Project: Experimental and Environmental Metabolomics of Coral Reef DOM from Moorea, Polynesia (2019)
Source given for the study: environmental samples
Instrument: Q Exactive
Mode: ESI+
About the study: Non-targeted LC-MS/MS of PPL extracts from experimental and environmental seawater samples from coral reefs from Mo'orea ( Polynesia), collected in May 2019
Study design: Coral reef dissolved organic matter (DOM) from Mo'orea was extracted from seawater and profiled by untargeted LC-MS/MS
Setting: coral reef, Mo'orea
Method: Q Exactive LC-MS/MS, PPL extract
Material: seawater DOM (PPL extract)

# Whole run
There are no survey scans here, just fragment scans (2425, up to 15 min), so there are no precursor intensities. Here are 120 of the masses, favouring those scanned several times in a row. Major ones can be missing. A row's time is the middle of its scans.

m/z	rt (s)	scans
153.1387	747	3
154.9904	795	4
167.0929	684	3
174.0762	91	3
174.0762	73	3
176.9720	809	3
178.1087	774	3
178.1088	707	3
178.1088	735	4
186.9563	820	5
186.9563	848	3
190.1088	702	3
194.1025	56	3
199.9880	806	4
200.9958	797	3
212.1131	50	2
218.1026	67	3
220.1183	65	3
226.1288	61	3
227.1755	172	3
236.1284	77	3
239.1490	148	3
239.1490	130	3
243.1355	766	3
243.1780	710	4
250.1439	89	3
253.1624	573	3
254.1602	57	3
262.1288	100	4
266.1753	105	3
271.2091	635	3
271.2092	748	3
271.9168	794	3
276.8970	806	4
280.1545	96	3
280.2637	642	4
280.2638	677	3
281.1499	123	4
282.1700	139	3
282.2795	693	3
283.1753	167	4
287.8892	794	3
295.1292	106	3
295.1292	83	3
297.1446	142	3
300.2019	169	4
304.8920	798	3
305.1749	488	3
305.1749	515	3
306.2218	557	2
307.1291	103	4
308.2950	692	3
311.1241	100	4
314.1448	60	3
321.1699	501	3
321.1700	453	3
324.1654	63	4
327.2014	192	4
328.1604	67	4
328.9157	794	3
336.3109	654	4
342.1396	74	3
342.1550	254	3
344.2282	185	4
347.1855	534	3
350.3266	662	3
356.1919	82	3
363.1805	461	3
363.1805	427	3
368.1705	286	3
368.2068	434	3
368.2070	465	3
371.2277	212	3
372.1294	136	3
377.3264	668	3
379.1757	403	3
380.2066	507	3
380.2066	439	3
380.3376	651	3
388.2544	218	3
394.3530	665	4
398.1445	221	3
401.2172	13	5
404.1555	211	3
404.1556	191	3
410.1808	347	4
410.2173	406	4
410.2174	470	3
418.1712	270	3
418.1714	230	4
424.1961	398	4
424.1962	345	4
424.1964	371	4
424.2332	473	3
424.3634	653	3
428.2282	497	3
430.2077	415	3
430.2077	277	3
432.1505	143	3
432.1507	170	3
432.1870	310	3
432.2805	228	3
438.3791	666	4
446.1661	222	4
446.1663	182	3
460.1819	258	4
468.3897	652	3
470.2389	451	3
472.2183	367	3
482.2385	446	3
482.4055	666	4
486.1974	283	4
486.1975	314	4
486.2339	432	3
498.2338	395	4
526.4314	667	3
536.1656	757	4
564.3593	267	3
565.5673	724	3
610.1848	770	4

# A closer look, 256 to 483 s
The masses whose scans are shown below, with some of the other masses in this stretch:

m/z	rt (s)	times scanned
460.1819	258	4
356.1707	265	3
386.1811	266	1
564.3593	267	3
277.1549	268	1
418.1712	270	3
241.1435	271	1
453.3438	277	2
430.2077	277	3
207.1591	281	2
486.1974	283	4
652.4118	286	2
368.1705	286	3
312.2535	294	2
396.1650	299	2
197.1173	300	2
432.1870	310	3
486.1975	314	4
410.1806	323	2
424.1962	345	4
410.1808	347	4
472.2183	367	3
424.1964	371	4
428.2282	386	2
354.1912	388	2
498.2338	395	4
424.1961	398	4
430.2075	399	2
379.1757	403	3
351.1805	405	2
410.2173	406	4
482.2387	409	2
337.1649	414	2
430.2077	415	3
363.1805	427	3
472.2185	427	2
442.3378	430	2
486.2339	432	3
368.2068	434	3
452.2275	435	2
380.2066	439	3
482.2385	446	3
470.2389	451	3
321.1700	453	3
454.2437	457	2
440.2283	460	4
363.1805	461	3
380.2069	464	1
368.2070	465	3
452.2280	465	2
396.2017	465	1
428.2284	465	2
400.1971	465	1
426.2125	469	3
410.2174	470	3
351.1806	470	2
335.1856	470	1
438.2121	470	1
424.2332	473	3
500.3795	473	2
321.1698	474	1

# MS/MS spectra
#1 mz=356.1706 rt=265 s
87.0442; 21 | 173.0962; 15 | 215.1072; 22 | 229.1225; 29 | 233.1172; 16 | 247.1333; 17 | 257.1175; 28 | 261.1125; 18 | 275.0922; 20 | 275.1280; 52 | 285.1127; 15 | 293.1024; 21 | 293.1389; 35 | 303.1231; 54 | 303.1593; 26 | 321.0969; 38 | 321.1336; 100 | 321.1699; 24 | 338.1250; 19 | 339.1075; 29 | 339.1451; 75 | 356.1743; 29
The ion is C17H26NO7+.
Peak formulas, by exact mass: 356.1743 = C17H26NO7+ precursor; 339.1451 = C17H23O7+ (NH3 lost); 321.1336 = C17H21O6+ (H2O + NH3 lost); 303.1231 = C17H19O5+ (2 H2O + NH3 lost); 293.1389 = C16H21O5+ (CH5NO2 lost); 293.1024 = C15H17O6+; 285.1127 = C17H17O4+; 275.1280 = C16H19O4+; 275.0922 = C15H15O5+; 261.1125 = C15H17O4+; 257.1175 = C16H17O3+; 247.1333 = C15H19O3+; 233.1172 = C14H17O3+; 229.1225 = C15H17O2+; 215.1072 = C14H15O2+; 173.0962 = C12H13O+; 87.0442 = C4H7O2+

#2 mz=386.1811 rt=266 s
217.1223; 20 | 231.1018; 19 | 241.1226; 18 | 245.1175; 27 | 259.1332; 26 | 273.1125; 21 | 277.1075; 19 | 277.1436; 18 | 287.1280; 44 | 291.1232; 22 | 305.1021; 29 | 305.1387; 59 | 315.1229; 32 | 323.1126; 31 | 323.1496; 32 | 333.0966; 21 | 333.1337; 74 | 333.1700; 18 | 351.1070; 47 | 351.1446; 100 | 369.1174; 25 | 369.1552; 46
C18H28NO8+; most likely C18H24O8 as [M+NH4]+. No structure assigned.
Peak formulas, by exact mass: 369.1552 = C18H25O8+ (NH3 lost); 351.1446 = C18H23O7+ (H2O + NH3 lost); 333.1337 = C18H21O6+ (2 H2O + NH3 lost); 323.1496 = C17H23O6+ (CH5NO2 lost); 323.1126 = C16H19O7+; 315.1229 = C18H19O5+; 305.1387 = C17H21O5+; 305.1021 = C16H17O6+; 291.1232 = C16H19O5+; 287.1280 = C17H19O4+; 277.1436 = C16H21O4+; 277.1075 = C15H17O5+; 273.1125 = C16H17O4+; 259.1332 = C16H19O3+; 245.1175 = C15H17O3+; 241.1226 = C16H17O2+; 217.1223 = C14H17O2+

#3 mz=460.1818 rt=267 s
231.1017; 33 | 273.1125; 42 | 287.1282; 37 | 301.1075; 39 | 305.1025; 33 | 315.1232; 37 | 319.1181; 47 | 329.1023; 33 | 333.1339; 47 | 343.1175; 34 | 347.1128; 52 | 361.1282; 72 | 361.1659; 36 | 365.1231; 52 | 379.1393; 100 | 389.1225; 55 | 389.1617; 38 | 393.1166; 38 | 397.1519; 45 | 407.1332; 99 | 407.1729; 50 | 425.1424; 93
C20H30NO11+; most likely C20H26O11 as [M+NH4]+. No structure assigned.
Peak formulas, by exact mass: 407.1332 = C20H23O9+ (2 H2O + NH3 lost); 389.1225 = C20H21O8+; 379.1393 = C19H23O8+; 365.1231 = C18H21O8+; 361.1282 = C19H21O7+; 347.1128 = C18H19O7+; 343.1175 = C19H19O6+; 333.1339 = C18H21O6+; 329.1023 = C18H17O6+; 319.1181 = C17H19O6+; 315.1232 = C18H19O5+; 301.1075 = C17H17O5+; 287.1282 = C17H19O4+; 231.1017 = C14H15O3+

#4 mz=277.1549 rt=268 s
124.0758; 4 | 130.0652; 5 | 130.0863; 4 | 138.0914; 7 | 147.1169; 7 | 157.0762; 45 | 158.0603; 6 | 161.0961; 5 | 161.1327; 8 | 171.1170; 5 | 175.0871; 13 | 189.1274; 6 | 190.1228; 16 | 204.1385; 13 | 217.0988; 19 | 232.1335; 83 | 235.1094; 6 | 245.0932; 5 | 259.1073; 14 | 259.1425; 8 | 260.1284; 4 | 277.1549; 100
Best ion formula, uncertain: C15H21N2O3+.
Peak formulas, by exact mass: 277.1549 = C15H21N2O3+ precursor; 260.1284 = C15H18NO3+ (NH3 lost); 232.1335 = C14H18NO2+ (CH3NO lost); 204.1385 = C13H18NO+ (C2H3NO2 lost); 190.1228 = C12H16NO+ (C3H5NO2 lost); 189.1274 = C13H17O+ (C2H4N2O2 lost); 175.0871 = C10H11N2O+; 171.1170 = C13H15+; 161.1327 = C12H17+; 161.0961 = C11H13O+; 158.0603 = C10H8NO+; 157.0762 = C10H9N2+; 147.1169 = C11H15+; 138.0914 = C8H12NO+; 130.0863 = C6H12NO2+; 130.0652 = C9H8N+; 124.0758 = C7H10NO+

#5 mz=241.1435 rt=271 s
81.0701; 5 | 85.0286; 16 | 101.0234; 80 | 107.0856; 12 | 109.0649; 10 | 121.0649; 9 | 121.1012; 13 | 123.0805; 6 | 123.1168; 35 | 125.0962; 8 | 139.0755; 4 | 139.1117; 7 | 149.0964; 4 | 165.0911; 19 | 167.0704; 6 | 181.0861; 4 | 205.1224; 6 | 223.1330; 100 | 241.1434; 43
C13H21O4+; most likely C13H20O4 as [M+H]+. No structure assigned.
Peak formulas, by exact mass: 241.1434 = C13H21O4+ precursor; 223.1330 = C13H19O3+ (H2O lost); 205.1224 = C13H17O2+ (2 H2O lost); 181.0861 = C10H13O3+ (C3H8O lost); 167.0704 = C9H11O3+ (C4H10O lost); 165.0911 = C10H13O2+ (C3H8O2 lost); 149.0964 = C10H13O+ (C3H8O3 lost); 139.1117 = C9H15O+; 139.0755 = C8H11O2+; 125.0962 = C8H13O+; 123.1168 = C9H15+; 123.0805 = C8H11O+; 121.1012 = C9H13+; 121.0649 = C8H9O+; 109.0649 = C7H9O+; 107.0856 = C8H11+; 101.0234 = C4H5O3+; 85.0286 = C4H5O2+; 81.0701 = C6H9+

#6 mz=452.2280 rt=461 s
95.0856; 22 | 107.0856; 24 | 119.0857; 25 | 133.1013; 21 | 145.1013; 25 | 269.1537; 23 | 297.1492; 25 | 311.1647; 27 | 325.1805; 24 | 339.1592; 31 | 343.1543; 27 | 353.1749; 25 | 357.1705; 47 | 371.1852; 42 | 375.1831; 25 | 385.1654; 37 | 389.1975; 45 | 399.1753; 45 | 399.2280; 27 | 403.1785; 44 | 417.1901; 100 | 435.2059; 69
C23H34NO8+; most likely C23H30O8 as [M+NH4]+. No structure assigned.
Peak formulas, by exact mass: 417.1901 = C23H29O7+ (H2O + NH3 lost); 389.1975 = C22H29O6+ (CH5NO2 lost); 385.1654 = C22H25O6+; 371.1852 = C22H27O5+; 357.1705 = C21H25O5+; 353.1749 = C22H25O4+; 343.1543 = C20H23O5+; 339.1592 = C21H23O4+; 325.1805 = C21H25O3+; 311.1647 = C20H23O3+; 269.1537 = C18H21O2+; 145.1013 = C11H13+; 133.1013 = C10H13+; 119.0857 = C9H11+; 107.0856 = C8H11+; 95.0856 = C7H11+

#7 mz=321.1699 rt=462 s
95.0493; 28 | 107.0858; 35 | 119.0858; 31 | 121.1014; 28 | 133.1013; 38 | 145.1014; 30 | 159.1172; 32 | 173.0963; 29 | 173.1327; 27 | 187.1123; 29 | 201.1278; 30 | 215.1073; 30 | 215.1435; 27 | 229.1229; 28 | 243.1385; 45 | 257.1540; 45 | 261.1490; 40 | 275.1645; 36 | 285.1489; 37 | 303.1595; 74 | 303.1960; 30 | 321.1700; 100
The ion is C18H25O5+.
Peak formulas, by exact mass: 321.1700 = C18H25O5+ precursor; 303.1595 = C18H23O4+ (H2O lost); 285.1489 = C18H21O3+ (2 H2O lost); 275.1645 = C17H23O3+ (CH2O2 lost); 261.1490 = C16H21O3+ (C2H4O2 lost); 257.1540 = C17H21O2+ (CH2O2 + H2O lost); 243.1385 = C16H19O2+ (C2H6O3 lost); 229.1229 = C15H17O2+ (C3H8O3 lost); 215.1435 = C15H19O+; 215.1073 = C14H15O2+; 201.1278 = C14H17O+; 187.1123 = C13H15O+; 173.1327 = C13H17+; 173.0963 = C12H13O+; 159.1172 = C12H15+; 145.1014 = C11H13+; 133.1013 = C10H13+; 121.1014 = C9H13+; 119.0858 = C9H11+; 107.0858 = C8H11+; 95.0493 = C6H7O+

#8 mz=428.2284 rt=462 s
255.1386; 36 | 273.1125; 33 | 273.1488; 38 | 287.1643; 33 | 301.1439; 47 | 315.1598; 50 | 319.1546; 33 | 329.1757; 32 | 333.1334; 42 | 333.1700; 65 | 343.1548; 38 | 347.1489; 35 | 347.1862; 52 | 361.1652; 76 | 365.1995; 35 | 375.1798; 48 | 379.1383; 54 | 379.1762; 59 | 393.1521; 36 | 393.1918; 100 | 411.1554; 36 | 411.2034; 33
C21H34NO8+; most likely C21H30O8 as [M+NH4]+. No structure assigned.
Peak formulas, by exact mass: 393.1918 = C21H29O7+ (H2O + NH3 lost); 379.1762 = C20H27O7+; 375.1798 = C21H27O6+ (2 H2O + NH3 lost); 361.1652 = C20H25O6+; 347.1862 = C20H27O5+; 347.1489 = C19H23O6+; 343.1548 = C20H23O5+; 333.1700 = C19H25O5+; 333.1334 = C18H21O6+; 329.1757 = C20H25O4+; 319.1546 = C18H23O5+; 315.1598 = C19H23O4+; 301.1439 = C18H21O4+; 287.1643 = C18H23O3+

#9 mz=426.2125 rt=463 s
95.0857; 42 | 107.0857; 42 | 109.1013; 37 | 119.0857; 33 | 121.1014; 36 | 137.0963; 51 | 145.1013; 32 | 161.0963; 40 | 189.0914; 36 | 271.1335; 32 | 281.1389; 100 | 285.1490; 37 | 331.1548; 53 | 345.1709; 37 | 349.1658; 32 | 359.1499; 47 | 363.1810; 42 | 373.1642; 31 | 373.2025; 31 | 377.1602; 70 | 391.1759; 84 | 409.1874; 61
C21H32NO8+; most likely C21H28O8 as [M+NH4]+. No structure assigned.
Peak formulas, by exact mass: 409.1874 = C21H29O8+ (NH3 lost); 391.1759 = C21H27O7+ (H2O + NH3 lost); 377.1602 = C20H25O7+; 373.1642 = C21H25O6+ (2 H2O + NH3 lost); 363.1810 = C20H27O6+ (CH5NO2 lost); 359.1499 = C20H23O6+; 349.1658 = C19H25O6+ (C2H7NO2 lost); 345.1709 = C20H25O5+; 331.1548 = C19H23O5+; 285.1490 = C18H21O3+; 281.1389 = C15H21O5+; 189.0914 = C12H13O2+; 161.0963 = C11H13O+; 145.1013 = C11H13+; 137.0963 = C9H13O+; 121.1014 = C9H13+; 119.0857 = C9H11+; 109.1013 = C8H13+; 107.0857 = C8H11+; 95.0857 = C7H11+

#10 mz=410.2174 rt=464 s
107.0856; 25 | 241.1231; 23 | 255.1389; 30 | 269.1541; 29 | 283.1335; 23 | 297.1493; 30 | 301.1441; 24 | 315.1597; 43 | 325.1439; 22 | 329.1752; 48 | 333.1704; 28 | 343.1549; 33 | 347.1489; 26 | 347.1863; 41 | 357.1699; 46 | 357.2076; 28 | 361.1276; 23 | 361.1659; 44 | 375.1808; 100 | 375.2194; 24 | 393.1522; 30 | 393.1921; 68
C21H32NO7+; most likely C21H28O7 as [M+NH4]+. No structure assigned.
Peak formulas, by exact mass: 393.1921 = C21H29O7+ (NH3 lost); 375.1808 = C21H27O6+ (H2O + NH3 lost); 361.1659 = C20H25O6+; 357.1699 = C21H25O5+ (2 H2O + NH3 lost); 347.1863 = C20H27O5+ (CH5NO2 lost); 347.1489 = C19H23O6+; 343.1549 = C20H23O5+; 333.1704 = C19H25O5+ (C2H7NO2 lost); 329.1752 = C20H25O4+; 325.1439 = C20H21O4+; 315.1597 = C19H23O4+; 301.1441 = C18H21O4+; 297.1493 = C19H21O3+; 283.1335 = C18H19O3+; 269.1541 = C18H21O2+; 107.0856 = C8H11+

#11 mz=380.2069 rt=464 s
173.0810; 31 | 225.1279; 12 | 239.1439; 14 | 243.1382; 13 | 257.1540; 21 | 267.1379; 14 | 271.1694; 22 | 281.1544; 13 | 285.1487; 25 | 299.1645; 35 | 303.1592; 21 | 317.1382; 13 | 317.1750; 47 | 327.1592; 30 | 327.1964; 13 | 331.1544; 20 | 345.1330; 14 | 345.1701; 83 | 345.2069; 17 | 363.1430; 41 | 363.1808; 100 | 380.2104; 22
C20H30NO6+; most likely C20H26O6 as [M+NH4]+. No structure assigned.
Peak formulas, by exact mass: 380.2104 = C20H30NO6+ precursor; 363.1808 = C20H27O6+ (NH3 lost); 345.1701 = C20H25O5+ (H2O + NH3 lost); 331.1544 = C19H23O5+; 327.1592 = C20H23O4+ (2 H2O + NH3 lost); 317.1750 = C19H25O4+ (CH5NO2 lost); 317.1382 = C18H21O5+; 303.1592 = C18H23O4+ (C2H7NO2 lost); 299.1645 = C19H23O3+; 285.1487 = C18H21O3+; 281.1544 = C19H21O2+; 271.1694 = C18H23O2+; 267.1379 = C18H19O2+; 257.1540 = C17H21O2+; 243.1382 = C16H19O2+; 239.1439 = C17H19O+; 173.0810 = C8H13O4+

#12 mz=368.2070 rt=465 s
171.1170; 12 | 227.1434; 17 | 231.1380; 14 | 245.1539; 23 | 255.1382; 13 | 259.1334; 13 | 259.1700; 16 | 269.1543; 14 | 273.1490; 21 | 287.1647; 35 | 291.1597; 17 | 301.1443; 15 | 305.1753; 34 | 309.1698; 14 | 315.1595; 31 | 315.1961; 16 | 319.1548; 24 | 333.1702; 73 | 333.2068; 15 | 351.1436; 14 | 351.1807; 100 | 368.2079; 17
C19H30NO6+; most likely C19H26O6 as [M+NH4]+. No structure assigned.
Peak formulas, by exact mass: 368.2079 = C19H30NO6+ precursor; 351.1807 = C19H27O6+ (NH3 lost); 333.1702 = C19H25O5+ (H2O + NH3 lost); 319.1548 = C18H23O5+; 315.1595 = C19H23O4+ (2 H2O + NH3 lost); 309.1698 = C17H25O5+ (C2H5NO lost); 305.1753 = C18H25O4+ (CH5NO2 lost); 301.1443 = C18H21O4+; 291.1597 = C17H23O4+ (C2H7NO2 lost); 287.1647 = C18H23O3+; 273.1490 = C17H21O3+; 269.1543 = C18H21O2+; 259.1700 = C17H23O2+; 259.1334 = C16H19O3+; 255.1382 = C17H19O2+; 245.1539 = C16H21O2+; 231.1380 = C15H19O2+; 227.1434 = C16H19O+; 171.1170 = C13H15+

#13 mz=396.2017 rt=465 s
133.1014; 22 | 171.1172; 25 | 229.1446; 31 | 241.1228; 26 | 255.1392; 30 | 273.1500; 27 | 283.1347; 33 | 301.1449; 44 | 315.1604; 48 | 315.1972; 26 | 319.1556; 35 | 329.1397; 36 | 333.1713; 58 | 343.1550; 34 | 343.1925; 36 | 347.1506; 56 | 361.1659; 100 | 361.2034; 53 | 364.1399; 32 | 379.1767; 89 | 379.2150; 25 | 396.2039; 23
C20H30NO7+; most likely C20H26O7 as [M+NH4]+. No structure assigned.
Peak formulas, by exact mass: 396.2039 = C20H30NO7+ precursor; 379.1767 = C20H27O7+ (NH3 lost); 361.1659 = C20H25O6+ (H2O + NH3 lost); 347.1506 = C19H23O6+; 343.1550 = C20H23O5+ (2 H2O + NH3 lost); 333.1713 = C19H25O5+ (CH5NO2 lost); 329.1397 = C19H21O5+; 315.1604 = C19H23O4+; 301.1449 = C18H21O4+; 255.1392 = C17H19O2+; 229.1446 = C12H21O4+; 171.1172 = C13H15+; 133.1014 = C10H13+

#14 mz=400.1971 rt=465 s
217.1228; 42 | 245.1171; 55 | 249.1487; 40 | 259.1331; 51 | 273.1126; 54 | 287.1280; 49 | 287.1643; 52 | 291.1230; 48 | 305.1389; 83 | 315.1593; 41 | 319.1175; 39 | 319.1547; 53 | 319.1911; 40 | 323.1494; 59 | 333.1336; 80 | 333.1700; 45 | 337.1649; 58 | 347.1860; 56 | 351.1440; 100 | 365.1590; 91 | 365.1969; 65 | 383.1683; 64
The ion is C19H30NO8+.
Peak formulas, by exact mass: 365.1590 = C19H25O7+ (H2O + NH3 lost); 351.1440 = C18H23O7+; 337.1649 = C18H25O6+ (CH5NO2 lost); 333.1336 = C18H21O6+; 323.1494 = C17H23O6+ (C2H7NO2 lost); 319.1547 = C18H23O5+; 319.1175 = C17H19O6+; 305.1389 = C17H21O5+; 291.1230 = C16H19O5+; 287.1643 = C18H23O3+; 287.1280 = C17H19O4+; 273.1126 = C16H17O4+; 259.1331 = C16H19O3+; 249.1487 = C15H21O3+; 217.1228 = C14H17O2+

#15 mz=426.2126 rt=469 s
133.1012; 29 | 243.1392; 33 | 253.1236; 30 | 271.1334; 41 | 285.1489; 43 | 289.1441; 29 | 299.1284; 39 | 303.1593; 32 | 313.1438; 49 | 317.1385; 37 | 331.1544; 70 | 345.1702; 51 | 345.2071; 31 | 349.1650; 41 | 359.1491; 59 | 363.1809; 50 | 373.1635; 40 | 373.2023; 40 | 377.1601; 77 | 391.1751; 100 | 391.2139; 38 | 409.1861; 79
C21H32NO8+; most likely C21H28O8 as [M+NH4]+. No structure assigned.
Peak formulas, by exact mass: 409.1861 = C21H29O8+ (NH3 lost); 391.1751 = C21H27O7+ (H2O + NH3 lost); 377.1601 = C20H25O7+; 363.1809 = C20H27O6+ (CH5NO2 lost); 359.1491 = C20H23O6+; 349.1650 = C19H25O6+ (C2H7NO2 lost); 345.1702 = C20H25O5+; 331.1544 = C19H23O5+; 317.1385 = C18H21O5+; 313.1438 = C19H21O4+; 303.1593 = C18H23O4+; 299.1284 = C18H19O4+; 289.1441 = C17H21O4+; 285.1489 = C18H21O3+; 133.1012 = C10H13+

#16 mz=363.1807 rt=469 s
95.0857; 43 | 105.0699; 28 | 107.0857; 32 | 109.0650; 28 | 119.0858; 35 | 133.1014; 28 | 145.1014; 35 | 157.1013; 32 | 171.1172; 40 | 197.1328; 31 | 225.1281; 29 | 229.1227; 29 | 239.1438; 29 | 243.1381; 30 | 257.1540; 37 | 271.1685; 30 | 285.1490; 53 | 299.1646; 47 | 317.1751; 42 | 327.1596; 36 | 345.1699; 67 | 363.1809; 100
Elutes with scan 11, and the two masses fit one molecule, C20H26O6, as [M+NH4]+ there and [M+H]+ here. That would make the ion C20H27O6+.
Peak formulas, by exact mass: 363.1809 = C20H27O6+ precursor; 345.1699 = C20H25O5+ (H2O lost); 327.1596 = C20H23O4+ (2 H2O lost); 317.1751 = C19H25O4+ (CH2O2 lost); 299.1646 = C19H23O3+ (CH2O2 + H2O lost); 285.1490 = C18H21O3+ (C2H6O3 lost); 257.1540 = C17H21O2+; 243.1381 = C16H19O2+; 239.1438 = C17H19O+; 229.1227 = C15H17O2+; 225.1281 = C16H17O+; 197.1328 = C15H17+; 171.1172 = C13H15+; 157.1013 = C12H13+; 145.1014 = C11H13+; 133.1014 = C10H13+; 119.0858 = C9H11+; 109.0650 = C7H9O+; 107.0857 = C8H11+; 105.0699 = C8H9+; 95.0857 = C7H11+

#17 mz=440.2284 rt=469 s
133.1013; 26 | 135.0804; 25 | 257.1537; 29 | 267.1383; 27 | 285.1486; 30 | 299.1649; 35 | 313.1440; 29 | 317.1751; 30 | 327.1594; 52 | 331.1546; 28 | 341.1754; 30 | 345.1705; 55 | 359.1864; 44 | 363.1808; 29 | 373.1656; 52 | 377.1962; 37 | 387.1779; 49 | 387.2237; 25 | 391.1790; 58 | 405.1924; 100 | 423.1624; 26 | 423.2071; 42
C22H34NO8+; most likely C22H30O8 as [M+NH4]+. No structure assigned.
Peak formulas, by exact mass: 405.1924 = C22H29O7+ (H2O + NH3 lost); 377.1962 = C21H29O6+ (CH5NO2 lost); 373.1656 = C21H25O6+; 363.1808 = C20H27O6+ (C2H7NO2 lost); 359.1864 = C21H27O5+; 345.1705 = C20H25O5+; 341.1754 = C21H25O4+; 331.1546 = C19H23O5+; 327.1594 = C20H23O4+; 317.1751 = C19H25O4+; 313.1440 = C19H21O4+; 299.1649 = C19H23O3+; 257.1537 = C17H21O2+; 135.0804 = C9H11O+; 133.1013 = C10H13+

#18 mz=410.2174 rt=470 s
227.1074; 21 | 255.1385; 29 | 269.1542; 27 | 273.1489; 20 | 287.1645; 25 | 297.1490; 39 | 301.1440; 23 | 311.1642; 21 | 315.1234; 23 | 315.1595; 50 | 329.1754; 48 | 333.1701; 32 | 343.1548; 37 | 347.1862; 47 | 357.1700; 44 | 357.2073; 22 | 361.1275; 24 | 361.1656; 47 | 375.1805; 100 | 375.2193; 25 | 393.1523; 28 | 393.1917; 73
C21H32NO7+; most likely C21H28O7 as [M+NH4]+. No structure assigned.
Peak formulas, by exact mass: 393.1917 = C21H29O7+ (NH3 lost); 375.1805 = C21H27O6+ (H2O + NH3 lost); 361.1656 = C20H25O6+; 357.1700 = C21H25O5+ (2 H2O + NH3 lost); 347.1862 = C20H27O5+ (CH5NO2 lost); 343.1548 = C20H23O5+; 333.1701 = C19H25O5+ (C2H7NO2 lost); 329.1754 = C20H25O4+; 315.1595 = C19H23O4+; 315.1234 = C18H19O5+; 311.1642 = C20H23O3+; 301.1440 = C18H21O4+; 297.1490 = C19H21O3+; 287.1645 = C18H23O3+; 273.1489 = C17H21O3+; 269.1542 = C18H21O2+

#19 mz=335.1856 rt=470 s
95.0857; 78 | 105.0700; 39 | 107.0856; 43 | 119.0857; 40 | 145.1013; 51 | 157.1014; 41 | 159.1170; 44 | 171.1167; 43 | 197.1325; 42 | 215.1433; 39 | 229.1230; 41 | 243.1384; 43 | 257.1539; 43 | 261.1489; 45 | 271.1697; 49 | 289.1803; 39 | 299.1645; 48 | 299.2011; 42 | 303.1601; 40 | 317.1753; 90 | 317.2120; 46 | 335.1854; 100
The ion is C19H27O5+.
Peak formulas, by exact mass: 335.1854 = C19H27O5+ precursor; 317.1753 = C19H25O4+ (H2O lost); 303.1601 = C18H23O4+ (CH4O lost); 299.1645 = C19H23O3+ (2 H2O lost); 289.1803 = C18H25O3+ (CH2O2 lost); 271.1697 = C18H23O2+ (CH2O2 + H2O lost); 261.1489 = C16H21O3+ (C3H6O2 lost); 257.1539 = C17H21O2+ (C2H6O3 lost); 243.1384 = C16H19O2+ (C3H8O3 lost); 229.1230 = C15H17O2+; 215.1433 = C15H19O+; 197.1325 = C15H17+; 171.1167 = C13H15+; 159.1170 = C12H15+; 157.1014 = C12H13+; 145.1013 = C11H13+; 119.0857 = C9H11+; 107.0856 = C8H11+; 105.0700 = C8H9+; 95.0857 = C7H11+

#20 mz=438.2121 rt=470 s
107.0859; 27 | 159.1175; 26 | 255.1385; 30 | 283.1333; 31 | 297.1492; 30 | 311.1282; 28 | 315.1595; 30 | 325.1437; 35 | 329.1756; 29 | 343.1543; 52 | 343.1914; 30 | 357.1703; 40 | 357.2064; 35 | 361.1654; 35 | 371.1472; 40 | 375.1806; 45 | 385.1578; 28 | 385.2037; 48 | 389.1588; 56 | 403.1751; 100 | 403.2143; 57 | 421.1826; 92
C22H32NO8+; most likely C22H28O8 as [M+NH4]+. No structure assigned. Likely class: Prenol lipids.
Peak formulas, by exact mass: 403.1751 = C22H27O7+ (H2O + NH3 lost); 389.1588 = C21H25O7+; 375.1806 = C21H27O6+ (CH5NO2 lost); 361.1654 = C20H25O6+ (C2H7NO2 lost); 357.1703 = C21H25O5+; 343.1914 = C21H27O4+ (CH5NO4 lost); 343.1543 = C20H23O5+; 329.1756 = C20H25O4+; 325.1437 = C20H21O4+; 315.1595 = C19H23O4+; 311.1282 = C19H19O4+; 297.1492 = C19H21O3+; 255.1385 = C17H19O2+; 159.1175 = C12H15+; 107.0859 = C8H11+

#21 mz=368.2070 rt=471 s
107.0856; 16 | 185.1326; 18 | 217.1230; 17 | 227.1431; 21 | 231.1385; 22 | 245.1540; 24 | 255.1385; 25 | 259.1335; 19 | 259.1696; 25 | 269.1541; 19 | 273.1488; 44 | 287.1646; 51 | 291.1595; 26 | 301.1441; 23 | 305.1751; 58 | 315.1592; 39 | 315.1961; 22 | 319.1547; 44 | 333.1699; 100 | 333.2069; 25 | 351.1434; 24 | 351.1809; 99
C19H30NO6+; most likely C19H26O6 as [M+NH4]+. No structure assigned.
Peak formulas, by exact mass: 351.1809 = C19H27O6+ (NH3 lost); 333.1699 = C19H25O5+ (H2O + NH3 lost); 319.1547 = C18H23O5+; 315.1592 = C19H23O4+ (2 H2O + NH3 lost); 305.1751 = C18H25O4+ (CH5NO2 lost); 301.1441 = C18H21O4+; 291.1595 = C17H23O4+ (C2H7NO2 lost); 287.1646 = C18H23O3+; 273.1488 = C17H21O3+; 269.1541 = C18H21O2+; 259.1696 = C17H23O2+; 259.1335 = C16H19O3+; 255.1385 = C17H19O2+; 245.1540 = C16H21O2+; 231.1385 = C15H19O2+; 227.1431 = C16H19O+; 217.1230 = C14H17O2+; 185.1326 = C14H17+; 107.0856 = C8H11+

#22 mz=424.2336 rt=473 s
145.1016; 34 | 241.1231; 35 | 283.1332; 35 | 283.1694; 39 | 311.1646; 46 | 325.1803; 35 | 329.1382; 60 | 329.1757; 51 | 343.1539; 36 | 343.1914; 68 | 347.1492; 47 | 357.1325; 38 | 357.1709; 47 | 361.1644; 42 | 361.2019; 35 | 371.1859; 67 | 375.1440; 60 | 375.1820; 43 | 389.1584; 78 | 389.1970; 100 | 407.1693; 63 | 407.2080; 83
C22H34NO7+; most likely C22H30O7 as [M+NH4]+. No structure assigned.
Peak formulas, by exact mass: 407.2080 = C22H31O7+ (NH3 lost); 389.1970 = C22H29O6+ (H2O + NH3 lost); 375.1820 = C21H27O6+; 371.1859 = C22H27O5+ (2 H2O + NH3 lost); 361.2019 = C21H29O5+ (CH5NO2 lost); 361.1644 = C20H25O6+; 357.1709 = C21H25O5+; 347.1492 = C19H23O6+; 343.1914 = C21H27O4+; 343.1539 = C20H23O5+; 329.1757 = C20H25O4+; 329.1382 = C19H21O5+; 325.1803 = C21H25O3+; 311.1646 = C20H23O3+; 283.1694 = C19H23O2+; 145.1016 = C11H13+

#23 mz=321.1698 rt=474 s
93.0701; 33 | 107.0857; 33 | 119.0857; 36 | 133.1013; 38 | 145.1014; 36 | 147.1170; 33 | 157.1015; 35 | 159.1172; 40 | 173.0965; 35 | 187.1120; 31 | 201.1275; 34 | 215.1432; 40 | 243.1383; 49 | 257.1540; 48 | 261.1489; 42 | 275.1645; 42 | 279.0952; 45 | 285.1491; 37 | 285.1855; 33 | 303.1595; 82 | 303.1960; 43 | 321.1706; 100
The ion is C18H25O5+.
Peak formulas, by exact mass: 321.1706 = C18H25O5+ precursor; 303.1595 = C18H23O4+ (H2O lost); 285.1491 = C18H21O3+ (2 H2O lost); 275.1645 = C17H23O3+ (CH2O2 lost); 261.1489 = C16H21O3+ (C2H4O2 lost); 257.1540 = C17H21O2+ (CH2O2 + H2O lost); 243.1383 = C16H19O2+ (C2H6O3 lost); 215.1432 = C15H19O+; 201.1275 = C14H17O+; 187.1120 = C13H15O+; 173.0965 = C12H13O+; 159.1172 = C12H15+; 157.1015 = C12H13+; 147.1170 = C11H15+; 145.1014 = C11H13+; 133.1013 = C10H13+; 119.0857 = C9H11+; 107.0857 = C8H11+; 93.0701 = C7H9+

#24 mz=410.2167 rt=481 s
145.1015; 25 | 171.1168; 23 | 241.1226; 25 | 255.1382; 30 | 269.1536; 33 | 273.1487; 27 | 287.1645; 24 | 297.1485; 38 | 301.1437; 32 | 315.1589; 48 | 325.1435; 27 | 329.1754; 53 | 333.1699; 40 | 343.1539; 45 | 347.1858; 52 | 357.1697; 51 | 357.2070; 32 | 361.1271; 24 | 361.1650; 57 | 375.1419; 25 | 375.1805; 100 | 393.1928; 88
C21H32NO7+; most likely C21H28O7 as [M+NH4]+. No structure assigned.
Peak formulas, by exact mass: 375.1805 = C21H27O6+ (H2O + NH3 lost); 361.1650 = C20H25O6+; 357.1697 = C21H25O5+ (2 H2O + NH3 lost); 347.1858 = C20H27O5+ (CH5NO2 lost); 343.1539 = C20H23O5+; 333.1699 = C19H25O5+ (C2H7NO2 lost); 329.1754 = C20H25O4+; 325.1435 = C20H21O4+; 315.1589 = C19H23O4+; 301.1437 = C18H21O4+; 297.1485 = C19H21O3+; 287.1645 = C18H23O3+; 273.1487 = C17H21O3+; 269.1536 = C18H21O2+; 171.1168 = C13H15+; 145.1015 = C11H13+

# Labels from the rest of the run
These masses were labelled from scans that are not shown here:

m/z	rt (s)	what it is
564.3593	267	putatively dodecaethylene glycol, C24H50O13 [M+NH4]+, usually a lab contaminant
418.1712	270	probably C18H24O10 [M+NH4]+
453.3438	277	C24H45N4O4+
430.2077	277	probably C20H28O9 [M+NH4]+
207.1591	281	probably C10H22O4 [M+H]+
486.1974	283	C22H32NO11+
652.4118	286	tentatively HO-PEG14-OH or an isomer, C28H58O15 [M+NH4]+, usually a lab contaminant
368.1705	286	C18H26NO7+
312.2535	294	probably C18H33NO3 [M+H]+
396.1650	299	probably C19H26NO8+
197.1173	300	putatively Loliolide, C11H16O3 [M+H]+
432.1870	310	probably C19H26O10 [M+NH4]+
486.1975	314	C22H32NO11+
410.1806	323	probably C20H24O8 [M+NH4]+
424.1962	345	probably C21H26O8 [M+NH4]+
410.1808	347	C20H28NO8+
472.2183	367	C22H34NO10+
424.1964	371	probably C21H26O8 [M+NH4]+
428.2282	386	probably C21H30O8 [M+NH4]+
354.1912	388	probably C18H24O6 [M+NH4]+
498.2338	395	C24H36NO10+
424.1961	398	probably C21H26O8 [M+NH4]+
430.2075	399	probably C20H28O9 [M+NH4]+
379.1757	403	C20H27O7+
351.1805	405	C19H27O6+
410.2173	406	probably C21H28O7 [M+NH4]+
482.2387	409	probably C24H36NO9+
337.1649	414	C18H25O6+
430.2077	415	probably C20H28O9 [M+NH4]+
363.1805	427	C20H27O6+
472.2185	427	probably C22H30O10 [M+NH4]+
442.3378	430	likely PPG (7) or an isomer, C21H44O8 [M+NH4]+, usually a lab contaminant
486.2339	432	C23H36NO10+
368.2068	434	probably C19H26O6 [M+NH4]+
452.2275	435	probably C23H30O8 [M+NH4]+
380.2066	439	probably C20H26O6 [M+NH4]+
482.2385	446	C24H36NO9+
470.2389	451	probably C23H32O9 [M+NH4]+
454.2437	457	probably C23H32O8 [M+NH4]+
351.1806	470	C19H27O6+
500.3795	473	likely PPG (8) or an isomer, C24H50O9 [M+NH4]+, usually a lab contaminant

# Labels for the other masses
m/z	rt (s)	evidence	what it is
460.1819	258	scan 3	probably C20H26O11 [M+NH4]+
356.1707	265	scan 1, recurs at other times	C17H26NO7+ (perhaps background, or a peak's tail)
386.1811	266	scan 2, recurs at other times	probably C18H24O8 [M+NH4]+ (perhaps background, or a peak's tail)
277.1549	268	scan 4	tentatively C15H21N2O3+
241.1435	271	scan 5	probably C13H20O4 [M+H]+
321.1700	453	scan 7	C18H25O5+
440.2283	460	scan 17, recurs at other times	probably C22H30O8 [M+NH4]+ (perhaps background, or a peak's tail)
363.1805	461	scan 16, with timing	probably [M+H]+ of the molecule that gives 380.2069 (C20H26O6)
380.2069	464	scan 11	probably C20H26O6 [M+NH4]+
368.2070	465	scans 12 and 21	probably C19H26O6 [M+NH4]+
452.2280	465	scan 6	probably C23H30O8 [M+NH4]+
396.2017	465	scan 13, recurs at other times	probably C20H26O7 [M+NH4]+ (perhaps background, or a peak's tail)
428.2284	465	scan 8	probably C21H30O8 [M+NH4]+
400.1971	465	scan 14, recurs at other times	C19H30NO8+ (perhaps background, or a peak's tail)
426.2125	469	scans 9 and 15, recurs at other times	probably C21H28O8 [M+NH4]+ (perhaps background, or a peak's tail)
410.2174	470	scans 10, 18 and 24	probably C21H28O7 [M+NH4]+
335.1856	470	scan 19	C19H27O5+
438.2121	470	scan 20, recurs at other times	probably C22H28O8 [M+NH4]+ (perhaps background, or a peak's tail)
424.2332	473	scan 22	probably C22H30O7 [M+NH4]+
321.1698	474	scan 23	C18H25O5+

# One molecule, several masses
- At 464 s, 2 masses probably come from one molecule, C20H26O6: 380.2069 [M+NH4]+ and 363.1805 [M+H]+.